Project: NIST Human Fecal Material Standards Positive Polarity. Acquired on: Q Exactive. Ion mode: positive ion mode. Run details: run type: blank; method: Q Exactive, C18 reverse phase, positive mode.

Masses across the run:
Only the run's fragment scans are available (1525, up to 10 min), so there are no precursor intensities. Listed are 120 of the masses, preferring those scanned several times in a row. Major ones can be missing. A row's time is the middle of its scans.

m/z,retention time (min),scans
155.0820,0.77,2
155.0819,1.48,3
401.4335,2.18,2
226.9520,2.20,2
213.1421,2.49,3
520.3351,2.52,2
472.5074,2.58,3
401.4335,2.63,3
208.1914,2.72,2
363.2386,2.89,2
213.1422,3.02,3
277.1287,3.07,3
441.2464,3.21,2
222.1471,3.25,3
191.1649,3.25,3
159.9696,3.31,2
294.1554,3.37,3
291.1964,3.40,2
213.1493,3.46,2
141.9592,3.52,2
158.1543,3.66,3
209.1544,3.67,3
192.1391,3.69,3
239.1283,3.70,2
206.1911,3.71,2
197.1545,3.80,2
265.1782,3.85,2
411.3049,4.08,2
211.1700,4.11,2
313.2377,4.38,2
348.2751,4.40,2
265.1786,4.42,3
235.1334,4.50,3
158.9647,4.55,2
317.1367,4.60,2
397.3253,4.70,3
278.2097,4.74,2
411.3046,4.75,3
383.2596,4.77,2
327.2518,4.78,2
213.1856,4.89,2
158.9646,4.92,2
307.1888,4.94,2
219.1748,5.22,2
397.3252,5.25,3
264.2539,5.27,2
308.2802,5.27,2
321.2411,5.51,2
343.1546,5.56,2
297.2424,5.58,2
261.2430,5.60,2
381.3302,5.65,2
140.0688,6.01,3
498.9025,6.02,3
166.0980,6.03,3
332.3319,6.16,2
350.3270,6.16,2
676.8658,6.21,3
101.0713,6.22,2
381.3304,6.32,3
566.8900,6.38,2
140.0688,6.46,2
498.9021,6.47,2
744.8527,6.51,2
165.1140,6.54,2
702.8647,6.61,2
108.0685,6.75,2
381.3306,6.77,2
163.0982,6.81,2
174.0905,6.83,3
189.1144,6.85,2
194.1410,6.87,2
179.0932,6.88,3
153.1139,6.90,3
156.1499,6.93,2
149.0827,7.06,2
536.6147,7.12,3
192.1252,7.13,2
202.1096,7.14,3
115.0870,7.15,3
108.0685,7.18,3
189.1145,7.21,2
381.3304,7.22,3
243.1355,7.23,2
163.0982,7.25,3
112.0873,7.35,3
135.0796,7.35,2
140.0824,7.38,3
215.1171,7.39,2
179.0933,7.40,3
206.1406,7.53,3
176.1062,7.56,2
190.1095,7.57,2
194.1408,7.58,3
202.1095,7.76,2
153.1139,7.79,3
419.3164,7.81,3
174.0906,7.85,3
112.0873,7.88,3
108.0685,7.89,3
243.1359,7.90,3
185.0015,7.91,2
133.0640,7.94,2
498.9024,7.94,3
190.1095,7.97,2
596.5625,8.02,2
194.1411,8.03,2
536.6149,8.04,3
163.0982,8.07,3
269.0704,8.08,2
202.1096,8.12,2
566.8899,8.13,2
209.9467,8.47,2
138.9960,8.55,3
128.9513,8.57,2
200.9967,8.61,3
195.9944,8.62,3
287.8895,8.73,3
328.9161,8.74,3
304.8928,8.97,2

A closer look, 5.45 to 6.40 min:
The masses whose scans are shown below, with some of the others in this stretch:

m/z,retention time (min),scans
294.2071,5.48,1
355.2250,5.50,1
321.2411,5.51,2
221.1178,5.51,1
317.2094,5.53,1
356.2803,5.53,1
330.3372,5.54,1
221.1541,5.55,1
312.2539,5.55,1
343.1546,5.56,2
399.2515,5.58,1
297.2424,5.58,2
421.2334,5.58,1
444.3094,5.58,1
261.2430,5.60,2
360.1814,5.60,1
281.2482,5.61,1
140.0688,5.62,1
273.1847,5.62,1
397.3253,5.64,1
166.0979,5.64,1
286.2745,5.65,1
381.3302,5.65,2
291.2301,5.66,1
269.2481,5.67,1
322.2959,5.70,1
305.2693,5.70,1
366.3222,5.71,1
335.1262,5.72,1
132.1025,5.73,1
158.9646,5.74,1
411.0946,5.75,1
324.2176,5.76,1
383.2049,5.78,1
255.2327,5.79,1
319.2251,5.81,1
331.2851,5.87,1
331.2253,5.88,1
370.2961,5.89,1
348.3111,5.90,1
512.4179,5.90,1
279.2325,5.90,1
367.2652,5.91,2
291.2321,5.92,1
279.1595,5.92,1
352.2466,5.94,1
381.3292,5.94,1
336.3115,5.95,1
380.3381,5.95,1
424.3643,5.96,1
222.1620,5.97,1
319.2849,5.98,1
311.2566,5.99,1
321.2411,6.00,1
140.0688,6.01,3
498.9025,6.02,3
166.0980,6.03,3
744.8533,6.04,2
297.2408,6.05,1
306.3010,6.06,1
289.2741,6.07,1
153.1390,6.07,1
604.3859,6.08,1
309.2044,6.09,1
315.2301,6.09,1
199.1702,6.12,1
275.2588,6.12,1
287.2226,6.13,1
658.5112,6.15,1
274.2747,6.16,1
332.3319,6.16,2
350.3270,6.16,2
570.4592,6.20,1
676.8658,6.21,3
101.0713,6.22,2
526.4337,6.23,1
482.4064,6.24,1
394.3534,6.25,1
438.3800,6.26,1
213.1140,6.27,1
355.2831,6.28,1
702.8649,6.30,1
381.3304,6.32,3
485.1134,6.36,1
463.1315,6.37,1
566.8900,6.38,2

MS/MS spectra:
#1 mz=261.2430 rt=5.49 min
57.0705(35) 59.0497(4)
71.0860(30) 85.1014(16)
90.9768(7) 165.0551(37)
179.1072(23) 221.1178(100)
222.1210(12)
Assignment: Best ion formula, uncertain: C15H33O3+. Much of the strong signal is not assigned to this ion.

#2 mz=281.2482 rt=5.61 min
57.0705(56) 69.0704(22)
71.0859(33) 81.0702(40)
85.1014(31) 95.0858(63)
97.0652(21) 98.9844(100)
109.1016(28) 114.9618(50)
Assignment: The ion is C18H33O2+.
Annotated peaks: 57.0705 = C4H9+; 69.0704 = C5H9+; 71.0859 = C5H11+; 81.0702 = C6H9+; 85.1014 = C6H13+ loss of C12H20O2; 95.0858 = C7H11+ loss of C11H22O2; 97.0652 = C6H9O+ loss of C12H24O; 109.1016 = C8H13+ loss of C10H20O2

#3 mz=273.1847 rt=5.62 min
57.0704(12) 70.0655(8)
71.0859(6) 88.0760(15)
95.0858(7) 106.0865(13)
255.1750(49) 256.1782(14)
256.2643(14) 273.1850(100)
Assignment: Neutral losses: H2O to 255.1750. By mass alone: 95.0858 C7H11+, 71.0859 C5H11+, 70.0655 C4H8N+, 57.0704 C4H9+. Often a marker: 70.0655 (proline immonium); isomers are possible. No formula scored well. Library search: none.

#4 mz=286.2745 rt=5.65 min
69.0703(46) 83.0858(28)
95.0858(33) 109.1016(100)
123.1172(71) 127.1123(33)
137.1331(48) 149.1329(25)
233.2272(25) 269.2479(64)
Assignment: C17H36NO2+; most likely C17H32O2 as [M+NH4]+. No structure assigned.
Annotated peaks: 69.0703 = C5H9+; 83.0858 = C6H11+; 95.0858 = C7H11+; 109.1016 = C8H13+; 123.1172 = C9H15+; 127.1123 = C8H15O+ loss of C9H21NO; 137.1331 = C10H17+; 149.1329 = C11H17+; 233.2272 = C17H29+ loss of 2 H2O + NH3; 269.2479 = C17H33O2+ loss of NH3

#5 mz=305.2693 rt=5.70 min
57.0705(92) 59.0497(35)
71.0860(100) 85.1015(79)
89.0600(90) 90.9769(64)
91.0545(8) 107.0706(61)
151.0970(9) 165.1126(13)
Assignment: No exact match. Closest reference: Triethylene Glycol Monododecyl Ether, CCCCCCCCCCCCOCCOCCOCCO ([M+H]+ 319.2843), shifted by -14.0157 (-CH2). Ion C17H37O4+, neutral C17H36O4. The formula is firmer than the structure.
Annotated peaks: 57.0705 = C4H9+; 59.0497 = C3H7O+; 71.0860 = C5H11+; 85.1015 = C6H13+; 107.0706 = C4H11O3+ loss of C13H26O; 151.0970 = C6H15O4+ loss of C11H22

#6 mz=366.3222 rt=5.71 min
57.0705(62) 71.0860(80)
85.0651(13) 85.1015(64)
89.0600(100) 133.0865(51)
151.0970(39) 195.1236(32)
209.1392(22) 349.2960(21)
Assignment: C19H44NO5+; most likely C19H40O5 as [M+NH4]+. No structure assigned. Likely class: Organooxygen compounds.
Annotated peaks: 57.0705 = C4H9+; 71.0860 = C5H11+; 85.0651 = C5H9O+; 85.1015 = C6H13+; 151.0970 = C6H15O4+; 195.1236 = C8H19O5+ loss of C11H25N; 209.1392 = C9H21O5+ loss of C10H23N; 349.2960 = C19H41O5+ loss of NH3

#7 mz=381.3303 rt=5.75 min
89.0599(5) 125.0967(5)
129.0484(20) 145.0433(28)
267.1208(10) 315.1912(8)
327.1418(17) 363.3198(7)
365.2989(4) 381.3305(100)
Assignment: Neutral losses: H2O to 363.3198. By mass alone: 125.0967 C8H13O+, 89.0599 C4H9O2+. Often a marker: 89.0599 (polyethylene glycol unit); isomers are possible. No formula scored well. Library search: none.

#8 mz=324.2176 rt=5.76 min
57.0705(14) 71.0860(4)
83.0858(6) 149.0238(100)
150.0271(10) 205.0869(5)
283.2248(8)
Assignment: C18H30NO4+; most likely C18H26O4 as [M+NH4]+. No structure assigned. Likely class: Benzene and substituted derivatives.
Annotated peaks: 57.0705 = C4H9+; 71.0860 = C5H11+; 83.0858 = C6H11+; 149.0238 = C8H5O3+

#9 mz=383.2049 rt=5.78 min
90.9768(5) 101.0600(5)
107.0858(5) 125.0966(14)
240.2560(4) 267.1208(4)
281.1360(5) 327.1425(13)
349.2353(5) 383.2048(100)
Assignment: Likely Tributyl citrate, CCCCOC(=O)CC(O)(CC(=O)OCCCC)C(=O)OCCCC (C18H32O7, [M+Na]+). Likely class: Carboxylic acids and derivatives.
Annotated peaks: 101.0600 = C5H9O2+ from *C(=O)OCCCC; 107.0858 = C8H11+; 125.0966 = C8H13O+; 267.1208 = C12H20NaO5+ loss of C6H12O2; 281.1360 = C13H22NaO5+ loss of C5H10O2; 327.1425 = C14H24NaO7+ loss of C4H8; 383.2048 = C18H32NaO7+ precursor
Candidates for C18H32O7 [M+Na]+, with the chance of each: 0.71 Tributyl citrate, CCCCOC(=O)CC(O)(CC(=O)OCCCC)C(=O)OCCCC; 0.29 none of these

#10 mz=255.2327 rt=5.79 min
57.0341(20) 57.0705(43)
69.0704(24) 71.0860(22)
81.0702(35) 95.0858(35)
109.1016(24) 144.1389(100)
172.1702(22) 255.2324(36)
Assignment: The ion is C16H31O2+.
Annotated peaks: 57.0341 = C3H5O+ loss of C13H26O; 57.0705 = C4H9+ loss of C12H22O2; 69.0704 = C5H9+ loss of C11H22O2; 71.0860 = C5H11+ loss of C11H20O2; 81.0702 = C6H9+ loss of C10H22O2; 95.0858 = C7H11+ loss of C9H20O2; 109.1016 = C8H13+ loss of C8H18O2; 255.2324 = C16H31O2+ precursor

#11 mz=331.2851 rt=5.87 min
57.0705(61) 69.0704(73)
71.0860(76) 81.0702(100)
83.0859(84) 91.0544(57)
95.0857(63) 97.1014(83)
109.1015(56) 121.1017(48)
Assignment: C19H39O4+; most likely C19H38O4 as [M+H]+. No structure assigned. Likely class: Fatty Acyls.
Annotated peaks: 57.0705 = C4H9+; 69.0704 = C5H9+; 71.0860 = C5H11+; 81.0702 = C6H9+; 83.0859 = C6H11+; 91.0544 = C7H7+; 95.0857 = C7H11+; 97.1014 = C7H13+; 109.1015 = C8H13+; 121.1017 = C9H13+
Candidates for C19H38O4 [M+H]+, with the chance of each: 0.18 methyl 9,18-dihydroxyoctadecanoate, COC(=O)CCCCCCCC(O)CCCCCCCCCO; 0.16 methyl 10,18-dihydroxyoctadecanoate, COC(=O)CCCCCCCCC(O)CCCCCCCCO; 0.04 methyl 9,10-dihydroxyoctadecanoate, CCCCCCCCC(O)C(O)CCCCCCCC(=O)OC; 0.62 none of these

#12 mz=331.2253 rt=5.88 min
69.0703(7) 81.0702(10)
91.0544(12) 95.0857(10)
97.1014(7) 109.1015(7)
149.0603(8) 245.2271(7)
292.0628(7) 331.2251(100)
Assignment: The ion is C19H32NaO3+. This ion alone may not settle the call.
Annotated peaks: 69.0703 = C5H9+; 81.0702 = C6H9+; 91.0544 = C7H7+; 95.0857 = C7H11+; 97.1014 = C7H13+; 109.1015 = C8H13+; 149.0603 = C9H9O2+; 245.2271 = C18H29+ loss of CH3NaO3; 331.2251 = C19H32NaO3+ precursor

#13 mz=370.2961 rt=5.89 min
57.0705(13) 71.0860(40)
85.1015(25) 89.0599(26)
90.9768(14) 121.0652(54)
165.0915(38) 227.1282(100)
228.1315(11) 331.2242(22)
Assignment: C21H40NO4+; most likely C21H36O4 as [M+NH4]+. No structure assigned. Likely class: Phenol ethers.
Annotated peaks: 57.0705 = C4H9+; 71.0860 = C5H11+; 85.1015 = C6H13+; 121.0652 = C8H9O+; 165.0915 = C10H13O2+; 227.1282 = C12H19O4+ loss of C9H21N

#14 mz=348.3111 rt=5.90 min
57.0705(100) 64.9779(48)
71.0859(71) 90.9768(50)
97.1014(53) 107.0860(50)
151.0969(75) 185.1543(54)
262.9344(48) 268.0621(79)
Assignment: Best ion formula, uncertain: C19H42NO4+.

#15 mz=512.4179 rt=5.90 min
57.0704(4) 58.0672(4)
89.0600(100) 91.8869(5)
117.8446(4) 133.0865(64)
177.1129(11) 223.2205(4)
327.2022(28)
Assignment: C26H58NO8+; most likely C26H54O8 as [M+NH4]+. No structure assigned. Likely class: Organooxygen compounds.
Annotated peaks: 57.0704 = C4H9+; 89.0600 = C4H9O2+; 133.0865 = C6H13O3+; 177.1129 = C8H17O4+; 327.2022 = C14H31O8+ loss of C12H27N

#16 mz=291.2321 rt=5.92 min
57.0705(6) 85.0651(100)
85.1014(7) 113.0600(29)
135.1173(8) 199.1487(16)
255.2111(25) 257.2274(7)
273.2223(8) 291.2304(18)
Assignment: The ion is C19H31O2+.
Annotated peaks: 57.0705 = C4H9+; 85.0651 = C5H9O+; 85.1014 = C6H13+; 113.0600 = C6H9O2+ loss of C13H22; 135.1173 = C10H15+ loss of C9H16O2; 255.2111 = C19H27+ loss of 2 H2O; 273.2223 = C19H29O+ loss of H2O; 291.2304 = C19H31O2+ precursor

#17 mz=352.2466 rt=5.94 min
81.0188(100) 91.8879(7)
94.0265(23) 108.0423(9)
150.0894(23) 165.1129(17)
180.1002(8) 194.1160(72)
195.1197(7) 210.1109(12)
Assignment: C18H35NNaO4+; most likely C18H35NO4 as [M+Na]+. No structure assigned.
Annotated peaks: 94.0265 = C3H5NNaO+; 108.0423 = C4H7NNaO+; 150.0894 = C7H13NNaO+; 165.1129 = C7H17O4+ loss of C11H18NNa; 180.1002 = C8H15NNaO2+ loss of C10H20O2; 194.1160 = C9H17NNaO2+ loss of C9H18O2; 210.1109 = C9H17NNaO3+ loss of C9H18O
Candidates for C18H35NO4 [M+Na]+, with the chance of each: 0.19 CCCCCCCCC1OOC(CCCCCCCC(N)=O)O1 (in silico); 0.81 none of these

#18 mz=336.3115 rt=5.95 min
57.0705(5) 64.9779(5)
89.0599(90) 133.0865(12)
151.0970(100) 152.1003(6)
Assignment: Likely Triethylene Glycol Monododecyl Ether, CCCCCCCCCCCCOCCOCCOCCO or a close isomer (C18H38O4, [M+NH4]+). Likely class: Organooxygen compounds.
Annotated peaks: 57.0705 = C4H9+; 151.0970 = C6H15O4+ loss of C12H27N

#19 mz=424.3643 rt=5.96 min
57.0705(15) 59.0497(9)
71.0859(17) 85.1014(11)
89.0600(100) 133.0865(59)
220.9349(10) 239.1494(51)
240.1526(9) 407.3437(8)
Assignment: Likely Laureth-5, CCCCCCCCCCCCOCCOCCOCCOCCOCCO or a close isomer (C22H46O6, [M+NH4]+). Likely class: Organooxygen compounds.
Annotated peaks: 57.0705 = C4H9+; 59.0497 = C3H7O+; 71.0859 = C5H11+; 85.1014 = C6H13+; 239.1494 = C10H23O6+ loss of C12H27N
Candidates for C22H46O6 [M+NH4]+, with the chance of each: 0.47 Laureth-5, CCCCCCCCCCCCOCCOCCOCCOCCOCCO; 0.17 CCCCCCCCCCC(C)OCCOCCOCCOCCOCCO; 0.09 CCCCCCCCCC(CC)OCCOCCOCCOCCOCCO; 0.04 CCCCCCCC(CCCC)OCCOCCOCCOCCOCCO; 0.23 none of these

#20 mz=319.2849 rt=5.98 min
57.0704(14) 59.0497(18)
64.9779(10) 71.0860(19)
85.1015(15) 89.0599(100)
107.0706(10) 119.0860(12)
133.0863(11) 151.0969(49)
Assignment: Comes out with scan 18, and the two masses fit one molecule, C18H38O4, as [M+NH4]+ there and [M+H]+ here. Formula C18H38O4, ion [M+H]+. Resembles Triethylene Glycol Monododecyl Ether (CCCCCCCCCCCCOCCOCCOCCO) but not peak for peak; possibly an isomer. Branching and double-bond position are not determined by this spectrum.
Annotated peaks: 57.0704 = C4H9+; 71.0860 = C5H11+; 85.1015 = C6H13+; 107.0706 = C4H11O3+; 151.0969 = C6H15O4+ loss of C12H24

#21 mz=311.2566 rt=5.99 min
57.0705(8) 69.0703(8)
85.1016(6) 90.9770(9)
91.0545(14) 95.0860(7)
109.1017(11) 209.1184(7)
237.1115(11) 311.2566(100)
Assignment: The ion is C17H36NaO3+. This ion alone may not settle the call.

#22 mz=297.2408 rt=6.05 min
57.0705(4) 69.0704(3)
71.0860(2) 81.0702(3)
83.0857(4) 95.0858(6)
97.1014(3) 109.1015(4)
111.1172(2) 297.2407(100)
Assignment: Tentatively 6-(6-hydroxy-5,5-dimethylhexoxy)-2,2-dimethylhexan-1-ol, CC(C)(CO)CCCCOCCCCC(C)(C)CO or a related isomer (C16H34O3, [M+Na]+). This ion alone may not settle the call.
Annotated peaks: 57.0705 = C4H9+; 69.0704 = C5H9+; 71.0860 = C5H11+; 81.0702 = C6H9+; 83.0857 = C6H11+; 95.0858 = C7H11+; 97.1014 = C7H13+; 109.1015 = C8H13+; 111.1172 = C8H15+; 297.2407 = C16H34NaO3+ precursor

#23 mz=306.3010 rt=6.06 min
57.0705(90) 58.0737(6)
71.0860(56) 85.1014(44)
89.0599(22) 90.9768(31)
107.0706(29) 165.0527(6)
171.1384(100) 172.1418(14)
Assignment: C17H40NO3+; most likely C17H36O3 as [M+NH4]+. No structure assigned.
Annotated peaks: 57.0705 = C4H9+; 71.0860 = C5H11+; 85.1014 = C6H13+; 107.0706 = C4H11O3+ loss of C13H29N
Candidates for C17H36O3 [M+NH4]+, with the chance of each: 0.07 2-[2-(11-methyldodecoxy)ethoxy]ethanol, CC(C)CCCCCCCCCCOCCOCCO; 0.06 2-(2-tridecoxyethoxy)ethanol, CCCCCCCCCCCCCOCCOCCO; 0.87 none of these

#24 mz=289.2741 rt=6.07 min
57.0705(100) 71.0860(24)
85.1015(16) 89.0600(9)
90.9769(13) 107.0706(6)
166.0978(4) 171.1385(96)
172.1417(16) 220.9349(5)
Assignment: Appears at about the same time as scan 23, and the two masses fit one molecule, C17H36O3, as [M+NH4]+ there and [M+H]+ here. So this ion is probably C17H37O3+.
Annotated peaks: 57.0705 = C4H9+; 71.0860 = C5H11+; 85.1015 = C6H13+; 107.0706 = C4H11O3+ loss of C13H26

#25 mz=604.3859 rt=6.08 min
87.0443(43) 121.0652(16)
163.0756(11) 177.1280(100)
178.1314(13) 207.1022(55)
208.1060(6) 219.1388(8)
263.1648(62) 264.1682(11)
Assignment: Likely Cc1cc(CCC(=O)OCCOCCOCCOC(=O)CCc2cc(C)c(O)c(C(C)(C)C)c2)cc(C(C)(C)C)c1O (C34H50O8, [M+NH4]+). Likely class: Benzene and substituted derivatives.
Annotated peaks: 87.0443 = C4H7O2+; 121.0652 = C8H9O+; 163.0756 = C10H11O2+; 177.1280 = C12H17O+ from *Cc1cc(C)c(O)c(C(C)(C)C)c1; 207.1022 = C12H15O3+; 219.1388 = C14H19O2+ from *C(=O)CCc1cc(C)c(O)c(C(C)(C)C)c1; 263.1648 = C16H23O3+ from *CCOC(=O)CCc1cc(C)c(O)c(C(C)(C)C)c1
Candidates for C34H50O8 [M+NH4]+, with the chance of each: 0.85 Cc1cc(CCC(=O)OCCOCCOCCOC(=O)CCc2cc(C)c(O)c(C(C)(C)C)c2)cc(C(C)(C)C)c1O; 0.15 none of these

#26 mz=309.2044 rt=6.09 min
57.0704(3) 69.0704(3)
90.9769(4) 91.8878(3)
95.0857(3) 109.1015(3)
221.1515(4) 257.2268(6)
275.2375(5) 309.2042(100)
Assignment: The ion is C16H30NaO4+. Likely class: Carboxylic acids and derivatives. This ion alone may not settle the call.
Annotated peaks: 57.0704 = C4H9+; 69.0704 = C5H9+; 95.0857 = C7H11+; 109.1015 = C8H13+; 221.1515 = C12H22NaO2+ loss of C4H8O2; 309.2042 = C16H30NaO4+ precursor

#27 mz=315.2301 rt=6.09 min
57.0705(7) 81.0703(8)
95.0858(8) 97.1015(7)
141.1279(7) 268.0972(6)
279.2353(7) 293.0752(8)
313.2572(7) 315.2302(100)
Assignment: The ion is C19H32NaO2+. This ion alone may not settle the call.

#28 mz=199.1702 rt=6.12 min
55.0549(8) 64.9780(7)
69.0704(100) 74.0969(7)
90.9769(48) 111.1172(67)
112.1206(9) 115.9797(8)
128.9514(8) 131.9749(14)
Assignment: Best ion formula, uncertain: C12H23O2+. This spectrum alone may not be enough to confirm it.
Annotated peaks: 55.0549 = C4H7+ loss of C8H16O2; 69.0704 = C5H9+ loss of C7H14O2; 111.1172 = C8H15+ loss of C4H8O2

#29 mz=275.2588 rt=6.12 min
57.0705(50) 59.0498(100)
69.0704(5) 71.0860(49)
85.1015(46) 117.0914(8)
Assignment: Comes out with scan 22, and the two masses fit one molecule, C16H34O3, as [M+Na]+ there and [M+H]+ here. The ion is then C16H35O3+.
Annotated peaks: 57.0705 = C4H9+; 59.0498 = C3H7O+; 69.0704 = C5H9+; 71.0860 = C5H11+; 85.1015 = C6H13+ loss of C10H22O3; 117.0914 = C6H13O2+ loss of C10H22O
Candidates for C16H34O3 [M+H]+, with the chance of each: 0.11 1-(1-decoxypropan-2-yloxy)propan-2-ol, CCCCCCCCCCOCC(C)OCC(C)O; 0.08 CC(C)CCCC(C)CCOCC(C)OCC(C)O (in silico); 0.81 none of these

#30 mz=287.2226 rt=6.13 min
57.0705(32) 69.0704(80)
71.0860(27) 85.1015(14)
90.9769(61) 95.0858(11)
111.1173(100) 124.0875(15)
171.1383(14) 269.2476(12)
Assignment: Likely 2,2,4-Trimethyl-1,3-pentadienol diisobutyrate, CC(C)C(=O)OCC(C)(C)C(OC(=O)C(C)C)C(C)C (C16H30O4, [M+H]+). Likely class: Carboxylic acids and derivatives.
Annotated peaks: 57.0705 = C4H9+; 69.0704 = C5H9+; 71.0860 = C5H11+; 85.1015 = C6H13+; 95.0858 = C7H11+ loss of C9H20O4; 111.1173 = C8H15+ loss of C8H16O4; 171.1383 = C10H19O2+ loss of C6H12O2
Candidates for C16H30O4 [M+H]+, with the chance of each: 0.75 2,2,4-Trimethyl-1,3-pentadienol diisobutyrate, CC(C)C(=O)OCC(C)(C)C(OC(=O)C(C)C)C(C)C; 0.05 2,4,4-trimethylpentane-1,3-diyl bis(2-methylpropanoate), CC(C)C(=O)OCC(C)C(OC(=O)C(C)C)C(C)(C)C; 0.20 none of these

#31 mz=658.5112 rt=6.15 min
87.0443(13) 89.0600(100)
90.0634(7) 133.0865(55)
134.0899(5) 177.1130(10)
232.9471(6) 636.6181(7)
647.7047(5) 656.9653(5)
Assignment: By mass alone: 133.0865 C6H13O3+, 89.0600 C4H9O2+, 87.0443 C4H7O2+. Often a marker: 133.0865 (polyethylene glycol unit), 89.0600 (polyethylene glycol unit); isomers are possible. No formula scored well. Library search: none.

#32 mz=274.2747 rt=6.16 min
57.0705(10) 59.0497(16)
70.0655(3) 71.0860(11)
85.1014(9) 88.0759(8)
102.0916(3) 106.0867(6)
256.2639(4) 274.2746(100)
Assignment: The ion is C16H36NO2+.
Annotated peaks: 57.0705 = C4H9+; 59.0497 = C3H7O+; 70.0655 = C4H8N+; 71.0860 = C5H11+; 85.1014 = C6H13+ loss of C10H23NO2; 88.0759 = C4H10NO+ loss of C12H26O; 102.0916 = C5H12NO+ loss of C11H24O; 106.0867 = C4H12NO2+ loss of C12H24; 256.2639 = C16H34NO+ loss of H2O; 274.2746 = C16H36NO2+ precursor

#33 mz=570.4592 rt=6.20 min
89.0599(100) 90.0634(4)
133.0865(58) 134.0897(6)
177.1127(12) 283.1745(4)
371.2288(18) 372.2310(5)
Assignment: C29H64NO9+; most likely C29H60O9 as [M+NH4]+. No structure assigned. Likely class: Organooxygen compounds.
Annotated peaks: 89.0599 = C4H9O2+; 133.0865 = C6H13O3+; 177.1127 = C8H17O4+; 371.2288 = C16H35O9+ loss of C13H29N
Candidates for C29H60O9 [M+NH4]+, with the chance of each: 0.26 CCCCCCCCCCCC(C)OCCOCCOCCOCCOCCOCCOCCOCCO; 0.14 CCCCCCCCCCCCCOCCOCCOCCOCCOCCOCCOCCOCCO; 0.04 CCCCCCCCCCC(CC)OCCOCCOCCOCCOCCOCCOCCOCCO (in silico); 0.03 CCCCCCC(CCCCCC)OCCOCCOCCOCCOCCOCCOCCOCCO (in silico); 0.53 none of these

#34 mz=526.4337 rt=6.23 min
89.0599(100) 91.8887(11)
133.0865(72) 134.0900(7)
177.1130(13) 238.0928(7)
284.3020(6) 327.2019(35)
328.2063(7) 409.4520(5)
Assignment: C27H60NO8+; most likely C27H56O8 as [M+NH4]+. No structure assigned.
Annotated peaks: 327.2019 = C14H31O8+ loss of C13H29N
Candidates for C27H56O8 [M+NH4]+, with the chance of each: 0.19 CCCCCCCCCCCCCOCCOCCOCCOCCOCCOCCOCCO; 0.10 CCCCCCCCCCCC(C)OCCOCCOCCOCCOCCOCCOCCO (in silico); 0.71 none of these

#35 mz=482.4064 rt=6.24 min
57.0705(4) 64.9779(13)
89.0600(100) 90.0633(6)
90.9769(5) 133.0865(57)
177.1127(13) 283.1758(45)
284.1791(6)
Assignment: C25H56NO7+; most likely C25H52O7 as [M+NH4]+. No structure assigned.
Annotated peaks: 57.0705 = C4H9+; 283.1758 = C12H27O7+ loss of C13H29N
Candidates for C25H52O7 [M+NH4]+, with the chance of each: 0.23 CCCCCCCCCCCCCOCCOCCOCCOCCOCCOCCO; 0.09 CCCCCCCCCCCC(C)OCCOCCOCCOCCOCCOCCO (in silico); 0.68 none of these

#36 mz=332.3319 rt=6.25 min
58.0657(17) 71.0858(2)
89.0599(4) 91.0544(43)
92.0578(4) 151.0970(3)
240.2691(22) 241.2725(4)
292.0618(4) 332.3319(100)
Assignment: Benzyl-dimethyl-tetradecylammonium, CCCCCCCCCCCCCC[N+](C)(C)Cc1ccccc1 or a close isomer (C23H42N, [M]+). Likely class: Benzene and substituted derivatives.
Annotated peaks: 58.0657 = C3H8N+; 71.0858 = C5H11+; 91.0544 = C7H7+; 240.2691 = C16H34N+ loss of C7H8; 332.3319 = C23H42N+ precursor

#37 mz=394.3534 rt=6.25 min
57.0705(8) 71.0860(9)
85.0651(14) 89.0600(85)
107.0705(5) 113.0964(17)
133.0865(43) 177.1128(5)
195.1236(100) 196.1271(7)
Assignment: C21H48NO5+; most likely C21H44O5 as [M+NH4]+. No structure assigned. Likely class: Organooxygen compounds.
Annotated peaks: 57.0705 = C4H9+; 71.0860 = C5H11+; 85.0651 = C5H9O+; 107.0705 = C4H11O3+; 113.0964 = C7H13O+; 195.1236 = C8H19O5+ loss of C13H29N
Candidates for C21H44O5 [M+NH4]+, with the chance of each: 0.13 2-[2-[2-(2-tridecoxyethoxy)ethoxy]ethoxy]ethanol, CCCCCCCCCCCCCOCCOCCOCCOCCO; 0.06 2-[2-[2-(2-tridecan-7-yloxyethoxy)ethoxy]ethoxy]ethanol, CCCCCCC(CCCCCC)OCCOCCOCCOCCO; 0.04 CCCCCCCCCCCC(C)OCCOCCOCCOCCO (in silico); 0.77 none of these

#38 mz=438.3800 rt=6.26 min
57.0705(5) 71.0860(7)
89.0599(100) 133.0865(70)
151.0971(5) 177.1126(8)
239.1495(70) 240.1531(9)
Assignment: C23H52NO6+; most likely C23H48O6 as [M+NH4]+. No structure assigned. Likely class: Organooxygen compounds.
Annotated peaks: 57.0705 = C4H9+; 71.0860 = C5H11+; 151.0971 = C6H15O4+; 239.1495 = C10H23O6+ loss of C13H29N
Candidates for C23H48O6 [M+NH4]+, with the chance of each: 0.13 2-[2-[2-[2-(2-tridecoxyethoxy)ethoxy]ethoxy]ethoxy]ethanol, CCCCCCCCCCCCCOCCOCCOCCOCCOCCO; 0.08 CCCCCCCCCCCC(C)OCCOCCOCCOCCOCCO (in silico); 0.03 CCCCCCCC(CCCCC)OCCOCCOCCOCCOCCO; 0.76 none of these

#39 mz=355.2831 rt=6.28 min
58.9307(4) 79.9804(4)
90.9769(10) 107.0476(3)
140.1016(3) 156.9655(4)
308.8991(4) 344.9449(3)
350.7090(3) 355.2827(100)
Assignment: The ion is C19H40NaO4+. This ion alone may not settle the call.

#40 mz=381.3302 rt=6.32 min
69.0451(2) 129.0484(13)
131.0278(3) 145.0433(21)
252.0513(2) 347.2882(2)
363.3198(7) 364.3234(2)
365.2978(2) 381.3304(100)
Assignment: Neutral losses: H2O to 363.3198. By mass alone: 69.0451 C3H5N2+. No formula scored well. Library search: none.

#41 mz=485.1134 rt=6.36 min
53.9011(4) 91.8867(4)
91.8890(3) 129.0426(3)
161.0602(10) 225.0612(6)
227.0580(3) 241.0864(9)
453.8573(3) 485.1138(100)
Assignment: The ion is C23H21F3N2NaO3S+. This ion alone may not settle the call.
Annotated peaks: 129.0426 = C6H6N2Na+; 161.0602 = C10H9O2+; 225.0612 = C9H9F3N2Na+; 227.0580 = C14H8N2Na+; 485.1138 = C23H21F3N2NaO3S+ precursor

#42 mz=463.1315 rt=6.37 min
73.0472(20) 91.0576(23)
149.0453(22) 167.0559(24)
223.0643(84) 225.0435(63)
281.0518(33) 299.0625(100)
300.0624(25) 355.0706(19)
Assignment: C23H25F3N2O5S, [M+H-2H2O]+, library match (level 2). SMILES C1(C)CN(c2ccc(OC(F)(F)F)cc2)CC(C)N1S(=O)(=O)c1cccc2c1CC(C(=O)O)C2.
Annotated peaks: 91.0576 = C4H11S+; 299.0625 = C16H9F2N2O2+ loss of C7H13FOS

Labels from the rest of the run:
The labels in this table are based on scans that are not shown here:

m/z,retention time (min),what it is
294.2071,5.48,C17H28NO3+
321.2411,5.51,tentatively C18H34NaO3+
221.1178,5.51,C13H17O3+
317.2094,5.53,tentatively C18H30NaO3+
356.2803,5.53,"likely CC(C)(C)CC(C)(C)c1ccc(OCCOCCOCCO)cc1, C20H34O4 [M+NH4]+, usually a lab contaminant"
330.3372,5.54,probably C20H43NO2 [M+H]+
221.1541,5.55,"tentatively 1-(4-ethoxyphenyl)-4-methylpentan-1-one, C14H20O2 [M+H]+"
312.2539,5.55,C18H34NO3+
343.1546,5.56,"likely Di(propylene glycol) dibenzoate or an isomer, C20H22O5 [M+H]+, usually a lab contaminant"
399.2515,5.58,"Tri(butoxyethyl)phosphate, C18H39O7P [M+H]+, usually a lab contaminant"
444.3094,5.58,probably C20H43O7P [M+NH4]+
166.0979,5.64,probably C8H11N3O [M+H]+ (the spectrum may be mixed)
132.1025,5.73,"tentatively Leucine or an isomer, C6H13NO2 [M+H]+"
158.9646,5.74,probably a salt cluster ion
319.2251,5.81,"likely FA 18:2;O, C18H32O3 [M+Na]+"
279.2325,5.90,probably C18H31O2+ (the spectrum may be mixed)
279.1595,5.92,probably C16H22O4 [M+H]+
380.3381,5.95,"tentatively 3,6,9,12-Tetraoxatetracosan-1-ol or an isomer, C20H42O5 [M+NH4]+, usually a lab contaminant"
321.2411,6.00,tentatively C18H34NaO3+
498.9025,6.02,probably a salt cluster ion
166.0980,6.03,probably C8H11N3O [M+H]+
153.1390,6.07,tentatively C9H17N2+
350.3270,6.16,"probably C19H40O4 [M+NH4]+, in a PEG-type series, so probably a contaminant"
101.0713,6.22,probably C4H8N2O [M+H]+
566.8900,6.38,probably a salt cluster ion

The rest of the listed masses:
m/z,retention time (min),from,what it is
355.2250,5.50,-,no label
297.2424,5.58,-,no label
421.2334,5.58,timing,"probably [M+Na]+ of the molecule that gives 399.2515 (Tri(butoxyethyl)phosphate), usually a lab contaminant"
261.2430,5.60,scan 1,tentatively C15H33O3+ (the spectrum may be mixed)
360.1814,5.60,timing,"probably [M+NH4]+ of the molecule that gives 343.1546 (likely Di(propylene glycol) dibenzoate or an isomer), usually a lab contaminant"
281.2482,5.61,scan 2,C18H33O2+
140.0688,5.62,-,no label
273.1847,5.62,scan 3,no label
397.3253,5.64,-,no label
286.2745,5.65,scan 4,probably C17H32O2 [M+NH4]+
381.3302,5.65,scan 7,no label
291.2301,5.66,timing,probably [M+Na]+ of the molecule that gives 286.2745 (C17H32O2)
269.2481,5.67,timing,probably [M+H]+ of the molecule that gives 286.2745 (C17H32O2)
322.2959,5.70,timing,probably [M+NH4]+ of the molecule that gives 305.2693 (C17H36O4)
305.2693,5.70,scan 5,probably C17H36O4 [M+H]+
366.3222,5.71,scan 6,probably C19H40O5 [M+NH4]+
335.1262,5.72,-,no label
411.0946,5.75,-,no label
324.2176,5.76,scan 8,probably C18H26O4 [M+NH4]+
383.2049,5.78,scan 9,"likely Tributyl citrate, C18H32O7 [M+Na]+, usually a lab contaminant"
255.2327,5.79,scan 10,C16H31O2+
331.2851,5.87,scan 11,probably C19H38O4 [M+H]+
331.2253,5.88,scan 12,probably C19H32NaO3+
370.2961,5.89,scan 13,probably C21H36O4 [M+NH4]+
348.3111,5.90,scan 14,tentatively C19H42NO4+
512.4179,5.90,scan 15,probably C26H54O8 [M+NH4]+
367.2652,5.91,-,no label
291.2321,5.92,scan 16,C19H31O2+
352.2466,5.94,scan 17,probably C18H35NO4 [M+Na]+
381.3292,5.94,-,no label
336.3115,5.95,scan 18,"likely Triethylene Glycol Monododecyl Ether or an isomer, C18H38O4 [M+NH4]+, usually a lab contaminant"
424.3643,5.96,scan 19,"likely Laureth-5 or an isomer, C22H46O6 [M+NH4]+, usually a lab contaminant"
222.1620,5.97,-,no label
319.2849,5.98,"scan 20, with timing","probably [M+H]+ of the molecule that gives 336.3115 (likely Triethylene Glycol Monododecyl Ether or an isomer), usually a lab contaminant"
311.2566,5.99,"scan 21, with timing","probably [M+Na]+ of the molecule that gives 306.3010 (C17H36O3), in a PEG-type series, so probably a contaminant"
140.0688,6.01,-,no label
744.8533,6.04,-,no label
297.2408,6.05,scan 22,"tentatively 6-(6-hydroxy-5,5-dimethylhexoxy)-2,2-dimethylhexan-1-ol or an isomer, C16H34O3 [M+Na]+, usually a lab contaminant"
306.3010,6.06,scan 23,"probably C17H36O3 [M+NH4]+, in a PEG-type series, so probably a contaminant"
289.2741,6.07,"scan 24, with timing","probably [M+H]+ of the molecule that gives 306.3010 (C17H36O3), in a PEG-type series, so probably a contaminant"
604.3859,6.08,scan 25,"likely Cc1cc(CCC(=O)OCCOCCOCCOC(=O)CCc2cc(C)c(O)c(C(C)(C)C)c2)cc(C(C)(C)C)c1O, C34H50O8 [M+NH4]+, usually a lab contaminant"
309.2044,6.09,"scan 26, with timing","probably [M+Na]+ of the molecule that gives 287.2226 (C16H30O4), usually a lab contaminant"
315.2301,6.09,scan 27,probably C19H32NaO2+
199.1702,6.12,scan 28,tentatively C12H23O2+
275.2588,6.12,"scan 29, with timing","probably [M+H]+ of the molecule that gives 297.2408 (C16H34O3), usually a lab contaminant"
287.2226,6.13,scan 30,"likely 2,2,4-Trimethyl-1,3-pentadienol diisobutyrate, C16H30O4 [M+H]+, usually a lab contaminant"
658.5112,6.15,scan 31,no label
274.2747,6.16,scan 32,C16H36NO2+
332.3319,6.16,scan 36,"Benzyl-dimethyl-tetradecylammonium or an isomer, C23H42N [M]+, usually a lab contaminant"
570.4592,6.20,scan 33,"probably C29H60O9 [M+NH4]+, in a PEG-type series, so probably a contaminant"
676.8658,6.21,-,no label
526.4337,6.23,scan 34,"probably C27H56O8 [M+NH4]+, in a PEG-type series, so probably a contaminant"
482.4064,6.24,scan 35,"probably C25H52O7 [M+NH4]+, in a PEG-type series, so probably a contaminant"
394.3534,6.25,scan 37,"probably C21H44O5 [M+NH4]+, in a PEG-type series, so probably a contaminant"
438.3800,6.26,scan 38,"probably C23H48O6 [M+NH4]+, in a PEG-type series, so probably a contaminant"
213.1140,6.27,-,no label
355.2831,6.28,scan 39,probably C19H40NaO4+
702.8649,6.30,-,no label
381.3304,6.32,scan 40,no label
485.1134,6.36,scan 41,probably C23H21F3N2NaO3S+
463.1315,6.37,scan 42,"putatively CC1CN(c2ccc(OC(F)(F)F)cc2)CC(C)N1S(=O)(=O)c1cccc2c1CC(C(=O)O)C2, C23H25F3N2O5S [M+H-2H2O]+"

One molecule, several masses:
- At 5.56 min, 2 masses probably come from one molecule, likely Di(propylene glycol) dibenzoate or an isomer (C20H22O5), usually a lab contaminant: 343.1546 [M+H]+ and 360.1814 [M+NH4]+.
- At 5.58 min, 2 masses probably come from one molecule, Tri(butoxyethyl)phosphate (C18H39O7P), usually a lab contaminant: 399.2515 [M+H]+ and 421.2334 [M+Na]+.
- At 5.65 min, 3 masses probably come from one molecule, C17H32O2: 286.2745 [M+NH4]+, 269.2481 [M+H]+ and 291.2301 [M+Na]+.
- At 5.70 min, 2 masses probably come from one molecule, C17H36O4: 305.2693 [M+H]+ and 322.2959 [M+NH4]+.
- At 5.95 min, 2 masses probably come from one molecule, likely Triethylene Glycol Monododecyl Ether or an isomer (C18H38O4), usually a lab contaminant: 336.3115 [M+NH4]+ and 319.2849 [M+H]+.
- At 6.05 min, 2 masses probably come from one molecule, tentatively 6-(6-hydroxy-5,5-dimethylhexoxy)-2,2-dimethylhexan-1-ol or an isomer (C16H34O3), usually a lab contaminant: 297.2408 [M+Na]+ and 275.2588 [M+H]+.
- At 6.06 min, 3 masses probably come from one molecule, C17H36O3, in a PEG-type series, so probably a contaminant: 306.3010 [M+NH4]+, 289.2741 [M+H]+ and 311.2566 [M+Na]+.
- At 6.13 min, 2 masses probably come from one molecule, likely 2,2,4-Trimethyl-1,3-pentadienol diisobutyrate (C16H30O4), usually a lab contaminant: 287.2226 [M+H]+ and 309.2044 [M+Na]+.